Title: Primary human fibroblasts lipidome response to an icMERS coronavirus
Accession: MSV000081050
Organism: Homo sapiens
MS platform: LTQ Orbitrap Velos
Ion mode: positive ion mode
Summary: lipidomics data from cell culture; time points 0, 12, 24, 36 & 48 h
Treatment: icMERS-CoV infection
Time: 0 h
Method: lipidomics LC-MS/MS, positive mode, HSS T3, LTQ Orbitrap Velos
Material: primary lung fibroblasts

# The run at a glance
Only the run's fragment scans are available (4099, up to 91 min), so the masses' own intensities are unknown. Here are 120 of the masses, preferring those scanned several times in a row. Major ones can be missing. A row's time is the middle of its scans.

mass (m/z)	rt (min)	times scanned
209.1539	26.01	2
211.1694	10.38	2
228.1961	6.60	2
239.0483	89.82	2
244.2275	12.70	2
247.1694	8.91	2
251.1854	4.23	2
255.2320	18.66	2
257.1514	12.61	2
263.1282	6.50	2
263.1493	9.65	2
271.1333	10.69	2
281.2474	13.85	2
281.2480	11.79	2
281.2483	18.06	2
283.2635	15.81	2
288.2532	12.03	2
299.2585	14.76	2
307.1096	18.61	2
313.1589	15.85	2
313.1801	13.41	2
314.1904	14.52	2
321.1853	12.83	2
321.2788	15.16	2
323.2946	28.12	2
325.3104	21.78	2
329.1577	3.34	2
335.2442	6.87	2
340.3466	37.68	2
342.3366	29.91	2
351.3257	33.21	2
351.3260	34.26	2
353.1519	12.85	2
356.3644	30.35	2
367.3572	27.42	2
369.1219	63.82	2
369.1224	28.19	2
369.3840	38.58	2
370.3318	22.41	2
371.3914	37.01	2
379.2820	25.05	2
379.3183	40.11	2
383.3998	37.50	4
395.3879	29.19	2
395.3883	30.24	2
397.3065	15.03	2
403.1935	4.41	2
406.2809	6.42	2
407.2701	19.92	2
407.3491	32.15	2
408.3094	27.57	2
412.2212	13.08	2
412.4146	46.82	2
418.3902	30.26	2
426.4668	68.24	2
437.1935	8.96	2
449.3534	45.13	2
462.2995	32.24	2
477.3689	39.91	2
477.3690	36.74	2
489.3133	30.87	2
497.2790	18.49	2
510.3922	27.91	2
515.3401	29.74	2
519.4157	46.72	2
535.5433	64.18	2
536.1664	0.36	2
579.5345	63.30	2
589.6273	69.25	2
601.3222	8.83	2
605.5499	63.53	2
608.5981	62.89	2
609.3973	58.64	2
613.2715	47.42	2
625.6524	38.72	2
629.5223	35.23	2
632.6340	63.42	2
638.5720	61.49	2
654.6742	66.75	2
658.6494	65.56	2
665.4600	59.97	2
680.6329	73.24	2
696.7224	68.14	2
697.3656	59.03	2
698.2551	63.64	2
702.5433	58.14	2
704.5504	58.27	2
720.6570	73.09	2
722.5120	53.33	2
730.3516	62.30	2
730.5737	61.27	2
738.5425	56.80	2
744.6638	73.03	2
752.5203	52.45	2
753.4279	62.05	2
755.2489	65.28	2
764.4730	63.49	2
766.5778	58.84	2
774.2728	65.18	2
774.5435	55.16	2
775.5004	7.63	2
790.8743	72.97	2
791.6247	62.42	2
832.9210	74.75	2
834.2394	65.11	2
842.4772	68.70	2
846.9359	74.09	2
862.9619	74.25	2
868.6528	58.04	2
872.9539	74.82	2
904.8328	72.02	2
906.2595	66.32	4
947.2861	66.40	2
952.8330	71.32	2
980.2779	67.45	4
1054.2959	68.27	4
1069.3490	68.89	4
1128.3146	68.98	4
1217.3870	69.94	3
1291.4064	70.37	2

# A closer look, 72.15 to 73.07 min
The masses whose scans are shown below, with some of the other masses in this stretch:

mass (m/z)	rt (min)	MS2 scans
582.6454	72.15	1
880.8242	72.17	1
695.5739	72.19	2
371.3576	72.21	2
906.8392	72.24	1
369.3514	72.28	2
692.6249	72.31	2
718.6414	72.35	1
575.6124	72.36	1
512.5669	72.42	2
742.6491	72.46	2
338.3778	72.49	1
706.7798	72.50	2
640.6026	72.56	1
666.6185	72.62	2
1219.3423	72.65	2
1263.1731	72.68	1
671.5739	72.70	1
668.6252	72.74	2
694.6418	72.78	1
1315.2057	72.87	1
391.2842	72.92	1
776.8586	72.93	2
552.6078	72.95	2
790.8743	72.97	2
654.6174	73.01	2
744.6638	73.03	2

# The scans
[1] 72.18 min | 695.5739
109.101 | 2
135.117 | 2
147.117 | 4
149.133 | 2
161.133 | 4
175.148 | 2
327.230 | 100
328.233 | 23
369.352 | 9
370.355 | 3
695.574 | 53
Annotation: Probably CE 20:4, C47H76O2, as [M+Na]+. Confidence 0.79.
Peaks:
- 147.117 C11H15+
- 161.133 C12H17+
- 327.230 C20H32NaO2+
- 369.352 C27H45+
- 695.574 C47H76NaO2+ precursor

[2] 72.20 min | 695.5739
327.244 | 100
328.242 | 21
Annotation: Composition C47H76NaO2+; not identified further. A better scan would help confirm this. Some main peaks are unassigned, so the spectrum may be mixed.

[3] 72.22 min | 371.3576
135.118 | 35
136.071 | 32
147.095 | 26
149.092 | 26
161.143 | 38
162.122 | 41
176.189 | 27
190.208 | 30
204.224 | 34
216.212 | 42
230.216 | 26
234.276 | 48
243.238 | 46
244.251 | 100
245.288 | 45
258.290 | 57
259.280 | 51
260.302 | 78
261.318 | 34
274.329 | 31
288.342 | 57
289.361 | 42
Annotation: Fragments with one fitting formula: 149.092 C5H13N2O3+.

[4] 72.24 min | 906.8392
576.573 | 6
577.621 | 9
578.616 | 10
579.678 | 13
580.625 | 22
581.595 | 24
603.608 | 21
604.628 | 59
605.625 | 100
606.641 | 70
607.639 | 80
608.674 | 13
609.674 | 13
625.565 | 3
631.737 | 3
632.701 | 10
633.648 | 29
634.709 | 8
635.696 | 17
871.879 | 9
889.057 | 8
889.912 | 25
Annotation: Ion formula probably C57H110NO6+. What was isolated is the M+2 isotope of that ion.

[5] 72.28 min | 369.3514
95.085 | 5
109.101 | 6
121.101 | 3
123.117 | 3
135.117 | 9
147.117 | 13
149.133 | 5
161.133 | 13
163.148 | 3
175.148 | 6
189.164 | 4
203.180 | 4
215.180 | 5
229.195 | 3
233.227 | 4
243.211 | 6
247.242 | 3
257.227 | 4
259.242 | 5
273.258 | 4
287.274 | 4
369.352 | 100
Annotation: Composition C27H45+; not identified further. Confidence 1.00. Likely class: Steroids and steroid derivatives.
Peaks:
- 95.085 C7H11+
- 109.101 C8H13+
- 121.101 C9H13+
- 123.117 C9H15+
- 135.117 C10H15+
- 147.117 C11H15+
- 149.133 C11H17+
- 161.133 C12H17+
- 163.148 C12H19+
- 175.148 C13H19+
- 189.164 C14H21+
- 203.180 C15H23+
- 215.180 C16H23+
- 229.195 C17H25+
- 233.227 C17H29+
- 243.211 C18H27+
- 247.242 C18H31+
- 257.227 C19H29+
- 259.242 C19H31+
- 273.258 C20H33+ (C7H12 lost)
- 287.274 C21H35+ (C6H10 lost)
- 369.352 C27H45+ precursor

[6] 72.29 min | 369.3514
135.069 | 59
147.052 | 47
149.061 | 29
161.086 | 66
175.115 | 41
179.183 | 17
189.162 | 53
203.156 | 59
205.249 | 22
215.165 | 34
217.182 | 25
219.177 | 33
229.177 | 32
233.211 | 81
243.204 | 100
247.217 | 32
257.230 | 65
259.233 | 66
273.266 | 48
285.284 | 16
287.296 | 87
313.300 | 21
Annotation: Composition C27H45+; not identified further. A better scan would help confirm this. Some main peaks are unassigned, so the spectrum may be mixed.

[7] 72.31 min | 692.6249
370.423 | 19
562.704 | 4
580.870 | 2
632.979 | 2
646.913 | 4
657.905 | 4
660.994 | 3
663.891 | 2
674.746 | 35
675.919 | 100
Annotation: Reads as inorganic or metal-containing ion. Confidence 0.65.

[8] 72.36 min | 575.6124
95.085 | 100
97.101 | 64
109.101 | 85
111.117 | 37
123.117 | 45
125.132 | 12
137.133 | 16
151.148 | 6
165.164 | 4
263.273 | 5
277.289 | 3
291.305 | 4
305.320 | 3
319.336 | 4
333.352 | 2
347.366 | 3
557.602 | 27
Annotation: C40H79O+; most likely C40H78O as [M+H]+. No structure assigned. Confidence 0.86.
Peaks:
- 95.085 C7H11+
- 97.101 C7H13+
- 109.101 C8H13+
- 111.117 C8H15+
- 123.117 C9H15+
- 125.132 C9H17+
- 137.133 C10H17+
- 151.148 C11H19+
- 263.273 C19H35+
- 557.602 C40H77+ (H2O lost)
Ranked candidates for C40H78O [M+H]+:
- C=C(CCCC(C)CCCC(C)CCCC(C)C)C(CO)CC=C(C)CCCC(C)CCCC(C)CCCC(C)C, p=0.04
- CC(=CCC(O)C=C(C)CCCC(C)CCCC(C)CCCC(C)C)CCCC(C)CCCC(C)CCCC(C)C, p=0.04
- CCCCCCCCC=CCCCCCCCCCCCCCCCCCCCCCCCCCCCCC(C)=O (in silico), p=0.03
- other, p=0.89

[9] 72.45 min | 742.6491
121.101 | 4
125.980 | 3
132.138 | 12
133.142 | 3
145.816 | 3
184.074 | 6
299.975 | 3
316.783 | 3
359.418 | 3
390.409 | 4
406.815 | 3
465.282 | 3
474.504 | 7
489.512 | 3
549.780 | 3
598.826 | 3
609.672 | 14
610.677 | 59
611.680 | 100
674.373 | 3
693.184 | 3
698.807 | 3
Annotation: Ion formula probably C51H84NO2+. A better scan would help confirm this.

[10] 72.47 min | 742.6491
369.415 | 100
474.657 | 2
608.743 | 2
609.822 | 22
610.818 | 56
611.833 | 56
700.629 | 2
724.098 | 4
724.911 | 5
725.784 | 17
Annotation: Ion formula probably C51H84NO2+. A better scan would help confirm this. Some main peaks are unassigned, so the spectrum may be mixed.

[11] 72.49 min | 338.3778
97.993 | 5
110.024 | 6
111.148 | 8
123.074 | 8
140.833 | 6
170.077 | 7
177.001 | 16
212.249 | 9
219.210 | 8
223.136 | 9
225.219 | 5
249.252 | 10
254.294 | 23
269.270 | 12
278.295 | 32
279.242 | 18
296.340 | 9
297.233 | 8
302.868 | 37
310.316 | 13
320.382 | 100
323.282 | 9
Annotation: Ion formula probably C23H48N+. A better scan would help confirm this. Some main peaks are unassigned, so the spectrum may be mixed.

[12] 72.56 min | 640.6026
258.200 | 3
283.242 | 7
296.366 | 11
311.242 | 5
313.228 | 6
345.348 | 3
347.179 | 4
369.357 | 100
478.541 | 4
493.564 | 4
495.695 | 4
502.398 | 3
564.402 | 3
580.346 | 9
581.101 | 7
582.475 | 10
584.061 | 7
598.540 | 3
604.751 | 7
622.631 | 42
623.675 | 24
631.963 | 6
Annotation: Ion formula probably C43H78NO2+.

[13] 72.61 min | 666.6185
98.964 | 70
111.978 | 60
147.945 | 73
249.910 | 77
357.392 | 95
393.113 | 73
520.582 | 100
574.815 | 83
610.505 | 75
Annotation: Ion formula probably C45H80NO2+. A better scan would help confirm this.

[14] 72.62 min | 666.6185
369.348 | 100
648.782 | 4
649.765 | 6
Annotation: Composition C45H80NO2+; not identified further.

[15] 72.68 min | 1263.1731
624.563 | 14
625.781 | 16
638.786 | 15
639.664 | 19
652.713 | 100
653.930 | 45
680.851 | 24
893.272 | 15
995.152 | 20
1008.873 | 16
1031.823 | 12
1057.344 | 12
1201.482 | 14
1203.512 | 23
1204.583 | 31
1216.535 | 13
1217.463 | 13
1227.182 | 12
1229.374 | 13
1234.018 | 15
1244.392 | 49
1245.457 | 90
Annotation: Ion formula probably C86H152NO4+. Another ion of the same compound would help confirm this. Some main peaks are unassigned, so the spectrum may be mixed.

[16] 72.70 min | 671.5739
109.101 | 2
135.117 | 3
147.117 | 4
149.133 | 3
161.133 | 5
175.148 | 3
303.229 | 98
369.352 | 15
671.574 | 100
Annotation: [M+Na]+ of C45H76O2. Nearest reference: CE 18:2; the fit is partial.
Peaks:
- 161.133 C12H17+
- 303.229 C18H32NaO2+
- 369.352 C27H45+
- 671.574 C45H76NaO2+ precursor

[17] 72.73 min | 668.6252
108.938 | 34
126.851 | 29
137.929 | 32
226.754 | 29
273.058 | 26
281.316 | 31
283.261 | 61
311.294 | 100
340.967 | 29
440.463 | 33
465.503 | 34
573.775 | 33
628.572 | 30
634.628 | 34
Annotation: Ion formula probably C45H80NO2+. What was isolated is the M+2 isotope of that ion.

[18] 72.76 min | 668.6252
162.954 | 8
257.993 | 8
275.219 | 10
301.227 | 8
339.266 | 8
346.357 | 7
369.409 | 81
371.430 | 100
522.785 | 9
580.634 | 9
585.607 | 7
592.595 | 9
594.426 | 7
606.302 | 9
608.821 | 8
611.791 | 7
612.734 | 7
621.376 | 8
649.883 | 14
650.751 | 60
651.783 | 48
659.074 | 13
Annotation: Ion formula probably C45H80NO2+. What was isolated is the M+2 isotope of that ion.

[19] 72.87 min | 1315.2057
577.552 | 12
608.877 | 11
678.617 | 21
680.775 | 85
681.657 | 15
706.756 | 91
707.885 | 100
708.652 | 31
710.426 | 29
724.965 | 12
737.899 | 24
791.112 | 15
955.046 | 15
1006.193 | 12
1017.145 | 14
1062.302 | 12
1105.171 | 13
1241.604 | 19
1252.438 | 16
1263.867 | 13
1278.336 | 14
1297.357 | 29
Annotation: Ion formula probably C90H156NO4+. Another ion of the same compound would help confirm this. Some main peaks are unassigned, so the spectrum may be mixed.

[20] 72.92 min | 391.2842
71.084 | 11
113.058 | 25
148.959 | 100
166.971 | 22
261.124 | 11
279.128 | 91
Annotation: Ion formula probably C24H39O4+. A better scan would help confirm this. Some main peaks are unassigned, so the spectrum may be mixed.

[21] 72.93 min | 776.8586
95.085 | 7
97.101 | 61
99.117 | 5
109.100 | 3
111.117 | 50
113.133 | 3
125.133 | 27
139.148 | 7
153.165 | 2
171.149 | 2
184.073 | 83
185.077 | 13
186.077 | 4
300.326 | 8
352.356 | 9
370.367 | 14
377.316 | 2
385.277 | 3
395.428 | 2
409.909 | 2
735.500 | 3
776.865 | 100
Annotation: Fragments with one fitting formula: 139.148 C10H19+, 125.133 C9H17+, 111.117 C8H15+, 99.117 C7H15+, 97.101 C7H13+, 95.085 C7H11+.

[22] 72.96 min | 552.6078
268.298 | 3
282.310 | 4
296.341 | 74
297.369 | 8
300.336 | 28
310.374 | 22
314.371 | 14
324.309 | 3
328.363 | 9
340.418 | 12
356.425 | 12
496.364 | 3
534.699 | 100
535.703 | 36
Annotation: Reads as inorganic or metal-containing ion. Confidence 0.80.

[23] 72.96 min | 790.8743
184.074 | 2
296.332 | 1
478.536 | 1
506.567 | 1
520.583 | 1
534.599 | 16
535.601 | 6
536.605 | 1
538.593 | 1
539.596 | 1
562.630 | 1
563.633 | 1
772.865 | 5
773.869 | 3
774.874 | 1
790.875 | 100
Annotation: Tentatively N,N-dioctadecyloctadecan-1-amine oxide, CCCCCCCCCCCCCCCCCC[N+]([O-])(CCCCCCCCCCCCCCCCCC)CCCCCCCCCCCCCCCCCC or a related isomer (C54H111NO, [M+H]+). Confidence 0.60.
Peaks:
- 296.332 C20H42N+
- 506.567 C35H72N+
- 520.583 C36H74N+
- 534.599 C37H76N+
- 538.593 C36H76NO+
- 562.630 C39H80N+
- 772.865 C54H110N+ (H2O lost)
- 790.875 C54H112NO+ precursor

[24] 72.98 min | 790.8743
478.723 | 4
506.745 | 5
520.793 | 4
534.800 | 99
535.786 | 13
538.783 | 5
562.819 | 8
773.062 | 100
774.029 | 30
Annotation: Ion formula probably C54H112NO+. A better scan would help confirm this.

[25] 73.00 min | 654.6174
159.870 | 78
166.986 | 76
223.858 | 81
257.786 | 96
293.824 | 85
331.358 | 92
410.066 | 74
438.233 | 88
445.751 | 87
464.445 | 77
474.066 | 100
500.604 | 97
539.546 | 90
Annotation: Reads as inorganic or metal-containing ion. Confidence 0.65.

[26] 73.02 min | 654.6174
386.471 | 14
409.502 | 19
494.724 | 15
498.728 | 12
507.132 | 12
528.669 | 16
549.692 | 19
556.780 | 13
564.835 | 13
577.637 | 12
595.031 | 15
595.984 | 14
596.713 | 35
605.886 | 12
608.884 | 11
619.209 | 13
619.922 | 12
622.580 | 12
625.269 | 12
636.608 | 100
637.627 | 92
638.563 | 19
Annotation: Ion formula probably C44H80NO2+.

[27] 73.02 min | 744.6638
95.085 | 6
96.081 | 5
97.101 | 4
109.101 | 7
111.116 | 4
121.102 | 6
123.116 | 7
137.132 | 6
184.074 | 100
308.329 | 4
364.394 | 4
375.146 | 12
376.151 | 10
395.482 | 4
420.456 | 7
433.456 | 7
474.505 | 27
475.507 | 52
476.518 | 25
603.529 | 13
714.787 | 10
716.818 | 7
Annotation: Fragments with one fitting formula: 137.132 C10H17+, 123.116 C9H15+, 121.102 C9H13+, 109.101 C8H13+, 95.085 C7H11+.

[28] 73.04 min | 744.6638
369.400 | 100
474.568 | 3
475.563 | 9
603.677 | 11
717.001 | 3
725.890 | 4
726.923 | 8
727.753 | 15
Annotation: Composition C51H86NO2+; not identified further. A better scan would help confirm this. Some main peaks are unassigned, so the spectrum may be mixed.

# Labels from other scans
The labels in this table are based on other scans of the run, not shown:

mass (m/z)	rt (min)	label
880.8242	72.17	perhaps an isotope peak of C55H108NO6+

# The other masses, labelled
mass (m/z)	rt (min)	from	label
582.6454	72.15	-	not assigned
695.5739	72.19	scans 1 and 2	likely CE 20:4, C47H76O2 [M+Na]+
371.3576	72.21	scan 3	not assigned
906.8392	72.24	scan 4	perhaps an isotope peak of C57H110NO6+
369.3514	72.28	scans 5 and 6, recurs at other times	C27H45+ (perhaps background, or a peak's tail)
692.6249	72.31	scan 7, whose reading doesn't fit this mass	not assigned
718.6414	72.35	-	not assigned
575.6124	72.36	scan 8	probably C40H78O [M+H]+
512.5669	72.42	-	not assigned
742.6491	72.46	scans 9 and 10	tentatively C51H84NO2+
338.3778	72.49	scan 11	tentatively C23H48N+ (the spectrum may be mixed)
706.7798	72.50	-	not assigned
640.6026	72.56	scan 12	tentatively C43H78NO2+
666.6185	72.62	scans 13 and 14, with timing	probably [M+NH4]+ of the molecule that gives 671.5739 (tentatively CE 18:2 or an isomer)
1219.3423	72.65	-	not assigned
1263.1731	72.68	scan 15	tentatively C86H152NO4+ (the spectrum may be mixed)
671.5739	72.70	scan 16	tentatively CE 18:2 or an isomer, C45H76O2 [M+Na]+
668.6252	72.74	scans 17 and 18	perhaps an isotope peak of C45H80NO2+
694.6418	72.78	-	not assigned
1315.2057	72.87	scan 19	tentatively C90H156NO4+ (the spectrum may be mixed)
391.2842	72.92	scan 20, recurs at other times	tentatively C24H39O4+ (the spectrum may be mixed) (perhaps background, or a peak's tail)
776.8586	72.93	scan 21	not assigned
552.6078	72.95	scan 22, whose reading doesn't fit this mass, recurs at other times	not assigned (perhaps background, or a peak's tail)
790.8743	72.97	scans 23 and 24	tentatively N,N-dioctadecyloctadecan-1-amine oxide or an isomer, C54H111NO [M+H]+, usually a lab contaminant
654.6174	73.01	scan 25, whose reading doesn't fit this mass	not assigned
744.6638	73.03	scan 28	probably C51H86NO2+ (the spectrum may be mixed)

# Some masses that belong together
- At 72.70 min, 2 masses probably come from one molecule, tentatively CE 18:2 or an isomer (C45H76O2): 671.5739 [M+Na]+ and 666.6185 [M+NH4]+.